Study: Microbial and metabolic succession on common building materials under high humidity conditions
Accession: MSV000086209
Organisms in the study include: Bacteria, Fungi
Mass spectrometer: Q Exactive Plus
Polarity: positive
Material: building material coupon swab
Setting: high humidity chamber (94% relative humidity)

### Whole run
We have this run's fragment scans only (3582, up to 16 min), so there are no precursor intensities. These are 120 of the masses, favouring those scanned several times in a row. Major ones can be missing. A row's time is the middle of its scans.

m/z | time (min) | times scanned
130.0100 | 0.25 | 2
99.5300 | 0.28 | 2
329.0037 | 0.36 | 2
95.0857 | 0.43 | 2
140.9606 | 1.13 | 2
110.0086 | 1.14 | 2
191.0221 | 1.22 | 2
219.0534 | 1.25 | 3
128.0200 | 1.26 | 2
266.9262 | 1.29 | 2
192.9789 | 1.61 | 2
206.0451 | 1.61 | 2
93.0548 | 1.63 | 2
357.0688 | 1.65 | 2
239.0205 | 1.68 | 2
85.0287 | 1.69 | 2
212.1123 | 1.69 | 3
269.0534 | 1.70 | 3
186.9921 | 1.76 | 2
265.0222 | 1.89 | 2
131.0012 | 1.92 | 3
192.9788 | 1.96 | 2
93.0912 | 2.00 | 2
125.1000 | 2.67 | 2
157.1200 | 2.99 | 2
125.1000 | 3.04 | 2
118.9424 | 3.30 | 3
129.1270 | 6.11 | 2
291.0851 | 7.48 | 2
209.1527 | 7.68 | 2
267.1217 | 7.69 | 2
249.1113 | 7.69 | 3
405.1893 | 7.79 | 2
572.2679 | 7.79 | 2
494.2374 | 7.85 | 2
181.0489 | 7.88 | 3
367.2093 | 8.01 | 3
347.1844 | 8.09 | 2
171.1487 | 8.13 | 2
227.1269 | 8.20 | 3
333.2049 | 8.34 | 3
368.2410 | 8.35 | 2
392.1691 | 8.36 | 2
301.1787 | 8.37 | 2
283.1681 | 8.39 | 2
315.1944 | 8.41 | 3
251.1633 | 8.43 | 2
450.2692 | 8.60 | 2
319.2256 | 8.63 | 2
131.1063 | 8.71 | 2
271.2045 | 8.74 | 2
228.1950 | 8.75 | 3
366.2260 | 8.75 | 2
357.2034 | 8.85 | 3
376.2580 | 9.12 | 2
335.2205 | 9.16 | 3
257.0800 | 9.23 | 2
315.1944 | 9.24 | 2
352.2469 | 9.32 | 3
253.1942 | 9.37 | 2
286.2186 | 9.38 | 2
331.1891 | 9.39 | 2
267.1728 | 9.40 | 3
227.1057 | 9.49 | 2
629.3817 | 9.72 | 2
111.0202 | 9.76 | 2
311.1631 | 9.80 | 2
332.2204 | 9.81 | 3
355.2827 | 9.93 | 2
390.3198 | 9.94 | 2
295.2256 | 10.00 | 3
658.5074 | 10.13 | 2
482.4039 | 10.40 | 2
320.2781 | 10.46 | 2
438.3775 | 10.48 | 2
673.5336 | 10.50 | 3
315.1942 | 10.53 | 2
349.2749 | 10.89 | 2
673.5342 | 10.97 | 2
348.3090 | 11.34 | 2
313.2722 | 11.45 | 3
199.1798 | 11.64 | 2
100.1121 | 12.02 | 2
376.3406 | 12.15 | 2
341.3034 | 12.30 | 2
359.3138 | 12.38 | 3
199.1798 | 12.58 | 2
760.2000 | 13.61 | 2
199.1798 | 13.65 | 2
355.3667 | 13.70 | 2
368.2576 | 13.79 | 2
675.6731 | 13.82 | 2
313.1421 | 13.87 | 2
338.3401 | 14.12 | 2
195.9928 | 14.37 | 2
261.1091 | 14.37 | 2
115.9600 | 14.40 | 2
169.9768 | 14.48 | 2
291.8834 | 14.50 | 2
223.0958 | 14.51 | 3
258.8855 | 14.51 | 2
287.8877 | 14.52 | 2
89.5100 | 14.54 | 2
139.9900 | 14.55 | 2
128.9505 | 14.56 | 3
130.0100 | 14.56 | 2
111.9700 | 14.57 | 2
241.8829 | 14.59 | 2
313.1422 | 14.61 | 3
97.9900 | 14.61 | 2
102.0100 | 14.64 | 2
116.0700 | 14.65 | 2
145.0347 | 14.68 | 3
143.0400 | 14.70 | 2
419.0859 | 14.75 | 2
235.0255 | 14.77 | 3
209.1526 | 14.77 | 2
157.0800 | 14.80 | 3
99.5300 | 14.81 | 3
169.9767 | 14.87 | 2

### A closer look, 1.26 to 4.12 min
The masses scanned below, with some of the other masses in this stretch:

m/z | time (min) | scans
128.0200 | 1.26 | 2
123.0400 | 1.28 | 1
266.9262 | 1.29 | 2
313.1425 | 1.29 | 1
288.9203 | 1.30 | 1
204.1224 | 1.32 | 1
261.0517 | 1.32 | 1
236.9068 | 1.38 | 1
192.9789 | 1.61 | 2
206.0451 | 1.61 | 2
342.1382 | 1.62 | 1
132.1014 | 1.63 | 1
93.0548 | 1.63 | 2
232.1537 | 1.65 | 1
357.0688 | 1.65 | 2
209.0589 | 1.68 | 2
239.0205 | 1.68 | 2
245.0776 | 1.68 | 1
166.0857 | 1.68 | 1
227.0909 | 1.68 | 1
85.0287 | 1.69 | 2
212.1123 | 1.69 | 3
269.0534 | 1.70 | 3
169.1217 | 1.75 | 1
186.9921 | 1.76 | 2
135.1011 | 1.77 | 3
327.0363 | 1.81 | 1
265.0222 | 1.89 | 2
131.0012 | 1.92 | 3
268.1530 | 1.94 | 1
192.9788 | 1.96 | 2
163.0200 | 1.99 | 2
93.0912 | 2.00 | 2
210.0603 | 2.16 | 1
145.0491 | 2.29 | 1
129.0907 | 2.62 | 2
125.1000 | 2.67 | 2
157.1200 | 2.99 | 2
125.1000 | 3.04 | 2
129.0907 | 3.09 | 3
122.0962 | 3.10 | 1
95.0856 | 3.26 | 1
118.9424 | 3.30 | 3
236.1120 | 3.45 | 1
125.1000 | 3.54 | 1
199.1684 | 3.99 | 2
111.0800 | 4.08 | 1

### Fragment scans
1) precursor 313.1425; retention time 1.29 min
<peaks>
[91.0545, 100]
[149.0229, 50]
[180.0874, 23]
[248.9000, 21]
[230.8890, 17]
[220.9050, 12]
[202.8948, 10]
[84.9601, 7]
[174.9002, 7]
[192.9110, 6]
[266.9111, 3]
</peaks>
[M+H]+ of C19H20O4: Benzyl butyl phthalate, CCCCOC(=O)c1ccccc1C(=O)OCc1ccccc1, or an isomer much like it. Estimated probability 0.97. Likely class: Benzene and substituted derivatives.
Assigned peaks:
- m/z 149.0229 C8H5O3+
- m/z 91.0545 C7H7+
Ranked candidates for C19H20O4 [M+H]+:
- Benzyl butyl phthalate, CCCCOC(=O)c1ccccc1C(=O)OCc1ccccc1 47%
- other 53%

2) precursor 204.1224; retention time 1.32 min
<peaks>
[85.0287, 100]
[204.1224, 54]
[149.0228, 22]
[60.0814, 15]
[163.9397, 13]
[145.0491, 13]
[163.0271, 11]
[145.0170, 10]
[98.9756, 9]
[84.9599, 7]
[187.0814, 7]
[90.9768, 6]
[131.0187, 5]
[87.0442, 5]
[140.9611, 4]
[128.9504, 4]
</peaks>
Composition C9H18NO4+; not identified further. Estimated probability 1.00.
Assigned peaks:
- m/z 204.1224 C9H18NO4+ precursor
- m/z 145.0491 C6H9O4+ (C3H9N lost)
- m/z 87.0442 C4H7O2+
- m/z 85.0287 C4H5O2+
- m/z 60.0814 C3H10N+

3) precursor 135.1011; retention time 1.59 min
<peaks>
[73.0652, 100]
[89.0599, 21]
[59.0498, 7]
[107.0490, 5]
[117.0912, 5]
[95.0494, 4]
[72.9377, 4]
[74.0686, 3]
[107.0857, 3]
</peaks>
Composition C6H15O3+; not identified further. Estimated probability 1.00. Likely class: Organooxygen compounds. Possibly formed in the source.
Assigned peaks:
- m/z 117.0912 C6H13O2+ (H2O lost)
- m/z 89.0599 C4H9O2+ (C2H6O lost)
- m/z 73.0652 C4H9O+ (C2H6O2 lost)
- m/z 59.0498 C3H7O+ (C3H8O2 lost)

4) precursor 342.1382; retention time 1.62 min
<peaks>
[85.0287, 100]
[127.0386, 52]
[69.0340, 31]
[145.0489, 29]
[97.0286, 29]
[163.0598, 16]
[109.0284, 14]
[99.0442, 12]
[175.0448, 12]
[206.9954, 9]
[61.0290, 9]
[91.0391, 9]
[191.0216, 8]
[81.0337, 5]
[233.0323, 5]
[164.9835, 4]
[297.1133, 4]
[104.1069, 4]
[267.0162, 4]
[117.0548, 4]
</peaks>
C12H24NO10+; most likely C12H20O10 as [M+NH4]+. No structure assigned. Estimated probability 0.94.
Assigned peaks:
- m/z 163.0598 C6H11O5+
- m/z 145.0489 C6H9O4+
- m/z 127.0386 C6H7O3+
- m/z 109.0284 C6H5O2+
- m/z 99.0442 C5H7O2+
- m/z 97.0286 C5H5O2+
- m/z 91.0391 C3H7O3+
- m/z 85.0287 C4H5O2+
- m/z 81.0337 C5H5O+
- m/z 69.0340 C4H5O+
- m/z 61.0290 C2H5O2+
Ranked candidates for C12H20O10 [M+NH4]+:
- bis-fructose 2',1:2,1'-dianhydride, OCC1OC2(COC3(CO2)OC(CO)C(O)C3O)C(O)C1O 11%
- OCC1OC(O)C(O)C(O)C1OC1OC2COC(C2O)C1O 10%
- OCC1OC2OCC3(OCC(O)C(O)C3O)OC2C(O)C1O 10%
- OCC1OC2OC3C(OC(CO)C(O)C3O)OC2C(O)C1O 10%
- OCC1OC2OCC3(OC(CO)C(O)C3O)OC2C(O)C1O 9%
- other 50%

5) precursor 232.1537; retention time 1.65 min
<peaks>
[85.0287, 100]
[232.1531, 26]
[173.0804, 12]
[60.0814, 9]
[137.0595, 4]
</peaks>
Lipid: CAR 4:0 (C11H21NO4, [M+H]+).
Assigned peaks:
- m/z 232.1531 C11H22NO4+ precursor
- m/z 173.0804 C8H13O4+ (C3H9N lost)
- m/z 137.0595 C8H9O2+
- m/z 85.0287 C4H5O2+
- m/z 60.0814 C3H10N+

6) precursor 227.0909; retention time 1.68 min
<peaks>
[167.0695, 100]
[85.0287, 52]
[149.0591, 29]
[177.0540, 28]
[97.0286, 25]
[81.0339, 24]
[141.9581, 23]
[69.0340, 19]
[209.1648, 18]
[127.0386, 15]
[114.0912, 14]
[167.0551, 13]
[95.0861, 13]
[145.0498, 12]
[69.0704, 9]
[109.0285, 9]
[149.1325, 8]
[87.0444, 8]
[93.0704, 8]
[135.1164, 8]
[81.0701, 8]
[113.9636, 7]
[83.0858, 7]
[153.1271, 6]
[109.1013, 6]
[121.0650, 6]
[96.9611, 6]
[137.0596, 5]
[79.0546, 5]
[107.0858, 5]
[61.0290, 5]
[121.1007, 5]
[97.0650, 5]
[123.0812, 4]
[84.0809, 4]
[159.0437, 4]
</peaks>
C11H15O5+; most likely C11H14O5 as [M+H]+. No structure assigned. Estimated probability 0.93.
Assigned peaks:
- m/z 177.0540 C10H9O3+
- m/z 167.0695 C9H11O3+ (C2H4O2 lost)
- m/z 159.0437 C10H7O2+
- m/z 149.0591 C9H9O2+ (C2H6O3 lost)
- m/z 145.0498 C6H9O4+ (C5H6O lost)
- m/z 137.0596 C8H9O2+ (C3H6O3 lost)
- m/z 127.0386 C6H7O3+
- m/z 123.0812 C8H11O+
- m/z 121.1007 C9H13+
- m/z 121.0650 C8H9O+
- m/z 109.1013 C8H13+
- m/z 109.0285 C6H5O2+
- m/z 107.0858 C8H11+
- m/z 97.0650 C6H9O+
- m/z 97.0286 C5H5O2+
- m/z 95.0861 C7H11+
- m/z 93.0704 C7H9+
- m/z 87.0444 C4H7O2+
- m/z 85.0287 C4H5O2+
- m/z 83.0858 C6H11+
- m/z 81.0701 C6H9+
- m/z 81.0339 C5H5O+
- m/z 79.0546 C6H7+
- m/z 69.0704 C5H9+
- m/z 69.0340 C4H5O+
- m/z 61.0290 C2H5O2+

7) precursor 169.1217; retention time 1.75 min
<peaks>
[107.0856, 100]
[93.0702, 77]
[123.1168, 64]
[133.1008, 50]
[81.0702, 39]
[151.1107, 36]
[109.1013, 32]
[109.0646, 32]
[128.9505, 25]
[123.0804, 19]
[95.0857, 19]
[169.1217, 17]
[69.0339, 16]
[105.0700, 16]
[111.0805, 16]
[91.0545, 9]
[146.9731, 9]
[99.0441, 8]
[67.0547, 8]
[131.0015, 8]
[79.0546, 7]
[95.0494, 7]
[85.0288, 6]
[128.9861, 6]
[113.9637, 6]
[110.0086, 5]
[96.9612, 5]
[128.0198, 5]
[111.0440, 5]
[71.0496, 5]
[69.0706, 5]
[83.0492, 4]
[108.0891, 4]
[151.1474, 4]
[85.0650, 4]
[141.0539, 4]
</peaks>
C10H17O2+; most likely C10H16O2 as [M+H]+. No structure assigned. Estimated probability 0.95.
Assigned peaks:
- m/z 169.1217 C10H17O2+ precursor
- m/z 151.1107 C10H15O+ (H2O lost)
- m/z 133.1008 C10H13+ (2 H2O lost)
- m/z 123.1168 C9H15+ (CH2O2 lost)
- m/z 123.0804 C8H11O+ (C2H6O lost)
- m/z 111.0805 C7H11O+ (C3H6O lost)
- m/z 111.0440 C6H7O2+ (C4H10 lost)
- m/z 109.1013 C8H13+ (C2H4O2 lost)
- m/z 109.0646 C7H9O+ (C3H8O lost)
- m/z 107.0856 C8H11+ (C2H6O2 lost)
- m/z 105.0700 C8H9+
- m/z 99.0441 C5H7O2+ (C5H10 lost)
- m/z 95.0857 C7H11+ (C3H6O2 lost)
- m/z 95.0494 C6H7O+ (C4H10O lost)
- m/z 93.0702 C7H9+ (C3H8O2 lost)
- m/z 91.0545 C7H7+
- m/z 85.0650 C5H9O+ (C5H8O lost)
- m/z 85.0288 C4H5O2+ (C6H12 lost)
- m/z 83.0492 C5H7O+ (C5H10O lost)
- m/z 81.0702 C6H9+ (C4H8O2 lost)
- m/z 79.0546 C6H7+ (C4H10O2 lost)
- m/z 71.0496 C4H7O+ (C6H10O lost)
- m/z 69.0706 C5H9+
- m/z 69.0339 C4H5O+
- m/z 67.0547 C5H7+

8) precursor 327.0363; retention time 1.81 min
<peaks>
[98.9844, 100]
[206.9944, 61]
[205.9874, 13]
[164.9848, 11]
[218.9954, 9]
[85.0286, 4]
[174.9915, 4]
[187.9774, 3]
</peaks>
Precursor loses C6H10O5 to 164.9848. Candidate ion formulas, none certain: C13H12ClN2O6+ 0.12. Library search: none.

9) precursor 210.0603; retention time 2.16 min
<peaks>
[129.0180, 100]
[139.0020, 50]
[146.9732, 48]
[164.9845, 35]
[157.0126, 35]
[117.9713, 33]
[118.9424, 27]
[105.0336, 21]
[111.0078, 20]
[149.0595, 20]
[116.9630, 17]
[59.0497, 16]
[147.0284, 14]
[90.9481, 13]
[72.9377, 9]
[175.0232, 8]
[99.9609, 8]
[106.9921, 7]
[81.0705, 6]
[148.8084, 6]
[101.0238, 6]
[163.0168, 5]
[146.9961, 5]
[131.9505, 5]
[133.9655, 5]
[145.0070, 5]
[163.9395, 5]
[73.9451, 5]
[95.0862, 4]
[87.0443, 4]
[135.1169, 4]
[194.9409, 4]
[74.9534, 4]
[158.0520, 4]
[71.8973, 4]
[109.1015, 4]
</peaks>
C6H12NO7+; most likely C6H8O7 as [M+NH4]+. No structure assigned. Estimated probability 0.98.
Assigned peaks:
- m/z 175.0232 C6H7O6+ (H2O + NH3 lost)
- m/z 157.0126 C6H5O5+ (2 H2O + NH3 lost)
- m/z 147.0284 C5H7O5+ (CH5NO2 lost)
- m/z 129.0180 C5H5O4+
- m/z 111.0078 C5H3O3+
- m/z 101.0238 C4H5O3+
- m/z 87.0443 C4H7O2+
- m/z 59.0497 C3H7O+
Ranked candidates for C6H8O7 [M+NH4]+:
- Citric acid, O=C(O)CC(O)(CC(=O)O)C(=O)O 48%
- 2-(dioxiran-3-ylmethyl)-2-hydroxybutanedioic acid, O=C(O)CC(O)(CC1OO1)C(=O)O 4%
- 2-[(3R)-3,5,5-trihydroxy-2-oxooxolan-3-yl]acetic acid, O=C(O)CC1(O)CC(O)(O)OC1=O 3%
- other 45%

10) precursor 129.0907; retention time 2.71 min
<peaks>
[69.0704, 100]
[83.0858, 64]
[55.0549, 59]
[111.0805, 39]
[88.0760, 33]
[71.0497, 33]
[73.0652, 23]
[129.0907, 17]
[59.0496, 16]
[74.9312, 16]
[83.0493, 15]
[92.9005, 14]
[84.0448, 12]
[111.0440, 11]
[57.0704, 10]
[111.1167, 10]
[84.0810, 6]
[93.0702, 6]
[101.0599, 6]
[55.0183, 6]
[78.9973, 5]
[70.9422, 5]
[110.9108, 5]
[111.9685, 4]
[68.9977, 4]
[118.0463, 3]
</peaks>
C7H13O2+; most likely C7H12O2 as [M+H]+. No structure assigned. Estimated probability 0.91.
Assigned peaks:
- m/z 129.0907 C7H13O2+ precursor
- m/z 111.0805 C7H11O+ (H2O lost)
- m/z 101.0599 C5H9O2+ (C2H4 lost)
- m/z 93.0702 C7H9+ (2 H2O lost)
- m/z 83.0858 C6H11+ (CH2O2 lost)
- m/z 83.0493 C5H7O+ (C2H6O lost)
- m/z 73.0652 C4H9O+ (C3H4O lost)
- m/z 71.0497 C4H7O+ (C3H6O lost)
- m/z 69.0704 C5H9+ (C2H4O2 lost)
- m/z 59.0496 C3H7O+ (C4H6O lost)
- m/z 57.0704 C4H9+ (C3H4O2 lost)
- m/z 55.0549 C4H7+ (C3H6O2 lost)
- m/z 55.0183 C3H3O+ (C4H10O lost)

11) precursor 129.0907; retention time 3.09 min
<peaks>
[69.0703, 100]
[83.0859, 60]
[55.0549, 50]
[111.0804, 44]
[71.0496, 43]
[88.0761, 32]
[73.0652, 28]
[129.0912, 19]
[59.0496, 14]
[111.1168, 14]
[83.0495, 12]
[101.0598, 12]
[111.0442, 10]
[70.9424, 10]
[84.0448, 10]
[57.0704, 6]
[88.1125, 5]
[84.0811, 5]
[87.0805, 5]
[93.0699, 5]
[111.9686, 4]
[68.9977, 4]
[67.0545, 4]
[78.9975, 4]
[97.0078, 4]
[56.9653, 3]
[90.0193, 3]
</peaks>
C7H13O2+; most likely C7H12O2 as [M+H]+. No structure assigned. Estimated probability 0.92.
Assigned peaks:
- m/z 129.0912 C7H13O2+ precursor
- m/z 111.0804 C7H11O+ (H2O lost)
- m/z 101.0598 C5H9O2+ (C2H4 lost)
- m/z 93.0699 C7H9+ (2 H2O lost)
- m/z 87.0805 C5H11O+ (C2H2O lost)
- m/z 83.0859 C6H11+ (CH2O2 lost)
- m/z 83.0495 C5H7O+ (C2H6O lost)
- m/z 73.0652 C4H9O+ (C3H4O lost)
- m/z 71.0496 C4H7O+ (C3H6O lost)
- m/z 69.0703 C5H9+ (C2H4O2 lost)
- m/z 59.0496 C3H7O+ (C4H6O lost)
- m/z 57.0704 C4H9+ (C3H4O2 lost)
- m/z 55.0549 C4H7+ (C3H6O2 lost)

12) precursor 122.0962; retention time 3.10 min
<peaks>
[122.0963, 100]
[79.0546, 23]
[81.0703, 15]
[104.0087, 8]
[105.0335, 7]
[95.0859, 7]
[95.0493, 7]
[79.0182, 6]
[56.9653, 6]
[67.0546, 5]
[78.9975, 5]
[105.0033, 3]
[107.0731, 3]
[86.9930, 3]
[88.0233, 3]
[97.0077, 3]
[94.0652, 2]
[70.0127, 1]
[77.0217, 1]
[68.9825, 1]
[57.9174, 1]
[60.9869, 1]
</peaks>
Composition C8H12N+; not identified further. Estimated probability 0.93.
Assigned peaks:
- m/z 122.0963 C8H12N+ precursor
- m/z 107.0731 C7H9N+•
- m/z 95.0859 C7H11+ (HCN lost)
- m/z 94.0652 C6H8N+ (C2H4 lost)
- m/z 81.0703 C6H9+ (C2H3N lost)
- m/z 79.0546 C6H7+ (C2H5N lost)
- m/z 67.0546 C5H7+ (C3H5N lost)

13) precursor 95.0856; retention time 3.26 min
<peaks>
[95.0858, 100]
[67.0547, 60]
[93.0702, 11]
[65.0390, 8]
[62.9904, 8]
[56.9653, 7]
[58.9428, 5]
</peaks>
Composition C7H11+; not identified further. Estimated probability 0.90.
Assigned peaks:
- m/z 95.0858 C7H11+ precursor
- m/z 67.0547 C5H7+ (C2H4 lost)
- m/z 65.0390 C5H5+ (C2H6 lost)

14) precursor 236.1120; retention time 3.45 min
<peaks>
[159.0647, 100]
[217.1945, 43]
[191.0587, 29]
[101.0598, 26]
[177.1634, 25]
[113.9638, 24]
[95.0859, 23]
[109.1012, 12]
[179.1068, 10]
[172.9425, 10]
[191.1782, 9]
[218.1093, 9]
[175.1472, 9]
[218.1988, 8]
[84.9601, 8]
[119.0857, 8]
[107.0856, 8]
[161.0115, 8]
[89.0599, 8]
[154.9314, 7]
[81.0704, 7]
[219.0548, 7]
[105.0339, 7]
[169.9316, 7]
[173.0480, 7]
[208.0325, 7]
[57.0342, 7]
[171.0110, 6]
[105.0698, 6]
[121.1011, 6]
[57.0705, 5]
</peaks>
C9H18NO6+; most likely C9H14O6 as [M+NH4]+. No structure assigned. Estimated probability 0.96.
Assigned peaks:
- m/z 159.0647 C7H11O4+ (C2H7NO2 lost)
- m/z 109.1012 C8H13+
- m/z 107.0856 C8H11+
- m/z 105.0698 C8H9+
- m/z 105.0339 C7H5O+
- m/z 101.0598 C5H9O2+
- m/z 95.0859 C7H11+
- m/z 89.0599 C4H9O2+
- m/z 81.0704 C6H9+
- m/z 57.0705 C4H9+
- m/z 57.0342 C3H5O+
Ranked candidates for C9H14O6 [M+NH4]+:
- 1,1-diacetyloxypropan-2-yl acetate, CC(=O)OC(C)C(OC(C)=O)OC(C)=O 10%
- triacetin, CC(=O)OCC(COC(C)=O)OC(C)=O 10%
- other 80%

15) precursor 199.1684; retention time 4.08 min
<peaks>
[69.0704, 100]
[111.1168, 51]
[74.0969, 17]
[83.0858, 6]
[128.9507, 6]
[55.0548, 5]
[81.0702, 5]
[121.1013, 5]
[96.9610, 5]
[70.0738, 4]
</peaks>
C12H23O2+; most likely C12H22O2 as [M+H]+. No structure assigned. Estimated probability 0.90.
Assigned peaks:
- m/z 121.1013 C9H13+
- m/z 111.1168 C8H15+ (C4H8O2 lost)
- m/z 83.0858 C6H11+
- m/z 81.0702 C6H9+
- m/z 69.0704 C5H9+
- m/z 55.0548 C4H7+

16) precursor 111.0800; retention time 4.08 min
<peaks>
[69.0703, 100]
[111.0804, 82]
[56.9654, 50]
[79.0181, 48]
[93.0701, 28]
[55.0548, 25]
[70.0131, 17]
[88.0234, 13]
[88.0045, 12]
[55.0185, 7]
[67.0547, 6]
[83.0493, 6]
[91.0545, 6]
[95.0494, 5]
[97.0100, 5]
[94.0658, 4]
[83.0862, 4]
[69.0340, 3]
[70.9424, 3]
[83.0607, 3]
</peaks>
Composition C7H11O+; not identified further. Estimated probability 0.99.
Assigned peaks:
- m/z 111.0804 C7H11O+ precursor
- m/z 95.0494 C6H7O+ (CH4 lost)
- m/z 93.0701 C7H9+ (H2O lost)
- m/z 83.0493 C5H7O+ (C2H4 lost)
- m/z 69.0703 C5H9+ (C2H2O lost)
- m/z 67.0547 C5H7+ (C2H4O lost)
- m/z 55.0548 C4H7+ (C3H4O lost)
- m/z 55.0185 C3H3O+ (C4H8 lost)
Ranked candidates for C7H10O [M+H]+:
- 4-methylhexa-3,5-dien-2-one, C=CC(C)=CC(C)=O 5%
- hepta-3,5-dien-2-one, CC=CC=CC(C)=O 5%
- other 90%

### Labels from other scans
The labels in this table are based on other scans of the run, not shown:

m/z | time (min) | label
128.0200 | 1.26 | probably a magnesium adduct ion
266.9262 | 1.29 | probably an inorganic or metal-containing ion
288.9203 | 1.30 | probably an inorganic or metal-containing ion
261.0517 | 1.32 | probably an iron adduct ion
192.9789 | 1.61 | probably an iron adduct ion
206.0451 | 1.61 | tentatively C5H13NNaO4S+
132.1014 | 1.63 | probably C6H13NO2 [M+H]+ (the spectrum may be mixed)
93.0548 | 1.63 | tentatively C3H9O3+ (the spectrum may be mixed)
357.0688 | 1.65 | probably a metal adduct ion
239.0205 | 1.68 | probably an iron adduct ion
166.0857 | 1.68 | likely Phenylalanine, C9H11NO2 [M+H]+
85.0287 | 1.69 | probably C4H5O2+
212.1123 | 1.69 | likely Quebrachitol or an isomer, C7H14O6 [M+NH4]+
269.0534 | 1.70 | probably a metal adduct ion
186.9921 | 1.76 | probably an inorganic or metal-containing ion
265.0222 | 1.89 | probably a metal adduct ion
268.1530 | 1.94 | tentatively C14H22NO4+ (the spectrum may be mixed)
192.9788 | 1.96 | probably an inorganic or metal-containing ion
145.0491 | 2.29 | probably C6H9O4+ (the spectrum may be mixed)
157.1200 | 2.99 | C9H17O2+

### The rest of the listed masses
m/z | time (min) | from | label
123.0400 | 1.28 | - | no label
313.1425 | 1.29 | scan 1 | Benzyl butyl phthalate or an isomer, C19H20O4 [M+H]+, usually a lab contaminant
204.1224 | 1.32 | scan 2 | C9H18NO4+
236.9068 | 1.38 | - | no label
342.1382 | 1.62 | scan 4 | probably C12H20O10 [M+NH4]+
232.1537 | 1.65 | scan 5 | CAR 4:0, C11H21NO4 [M+H]+
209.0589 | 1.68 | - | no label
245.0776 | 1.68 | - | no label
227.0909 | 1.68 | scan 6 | probably C11H14O5 [M+H]+
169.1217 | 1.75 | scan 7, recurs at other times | probably C10H16O2 [M+H]+ (perhaps background, or a peak's tail)
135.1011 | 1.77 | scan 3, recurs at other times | C6H15O3+ (perhaps background, or a peak's tail)
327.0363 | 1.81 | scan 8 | no label
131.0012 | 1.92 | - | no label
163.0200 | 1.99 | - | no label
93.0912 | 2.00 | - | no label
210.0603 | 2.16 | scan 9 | probably C6H8O7 [M+NH4]+
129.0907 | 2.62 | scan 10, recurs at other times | probably C7H12O2 [M+H]+ (perhaps background, or a peak's tail)
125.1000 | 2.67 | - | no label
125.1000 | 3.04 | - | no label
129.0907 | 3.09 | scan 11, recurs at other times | probably C7H12O2 [M+H]+ (perhaps background, or a peak's tail)
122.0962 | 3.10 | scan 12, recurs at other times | C8H12N+ (perhaps background, or a peak's tail)
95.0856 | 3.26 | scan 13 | C7H11+
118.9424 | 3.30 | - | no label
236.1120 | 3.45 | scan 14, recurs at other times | probably C9H14O6 [M+NH4]+ (perhaps background, or a peak's tail)
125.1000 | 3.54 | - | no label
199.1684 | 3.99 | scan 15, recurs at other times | probably C12H22O2 [M+H]+ (perhaps background, or a peak's tail)
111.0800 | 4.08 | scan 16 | C7H11O+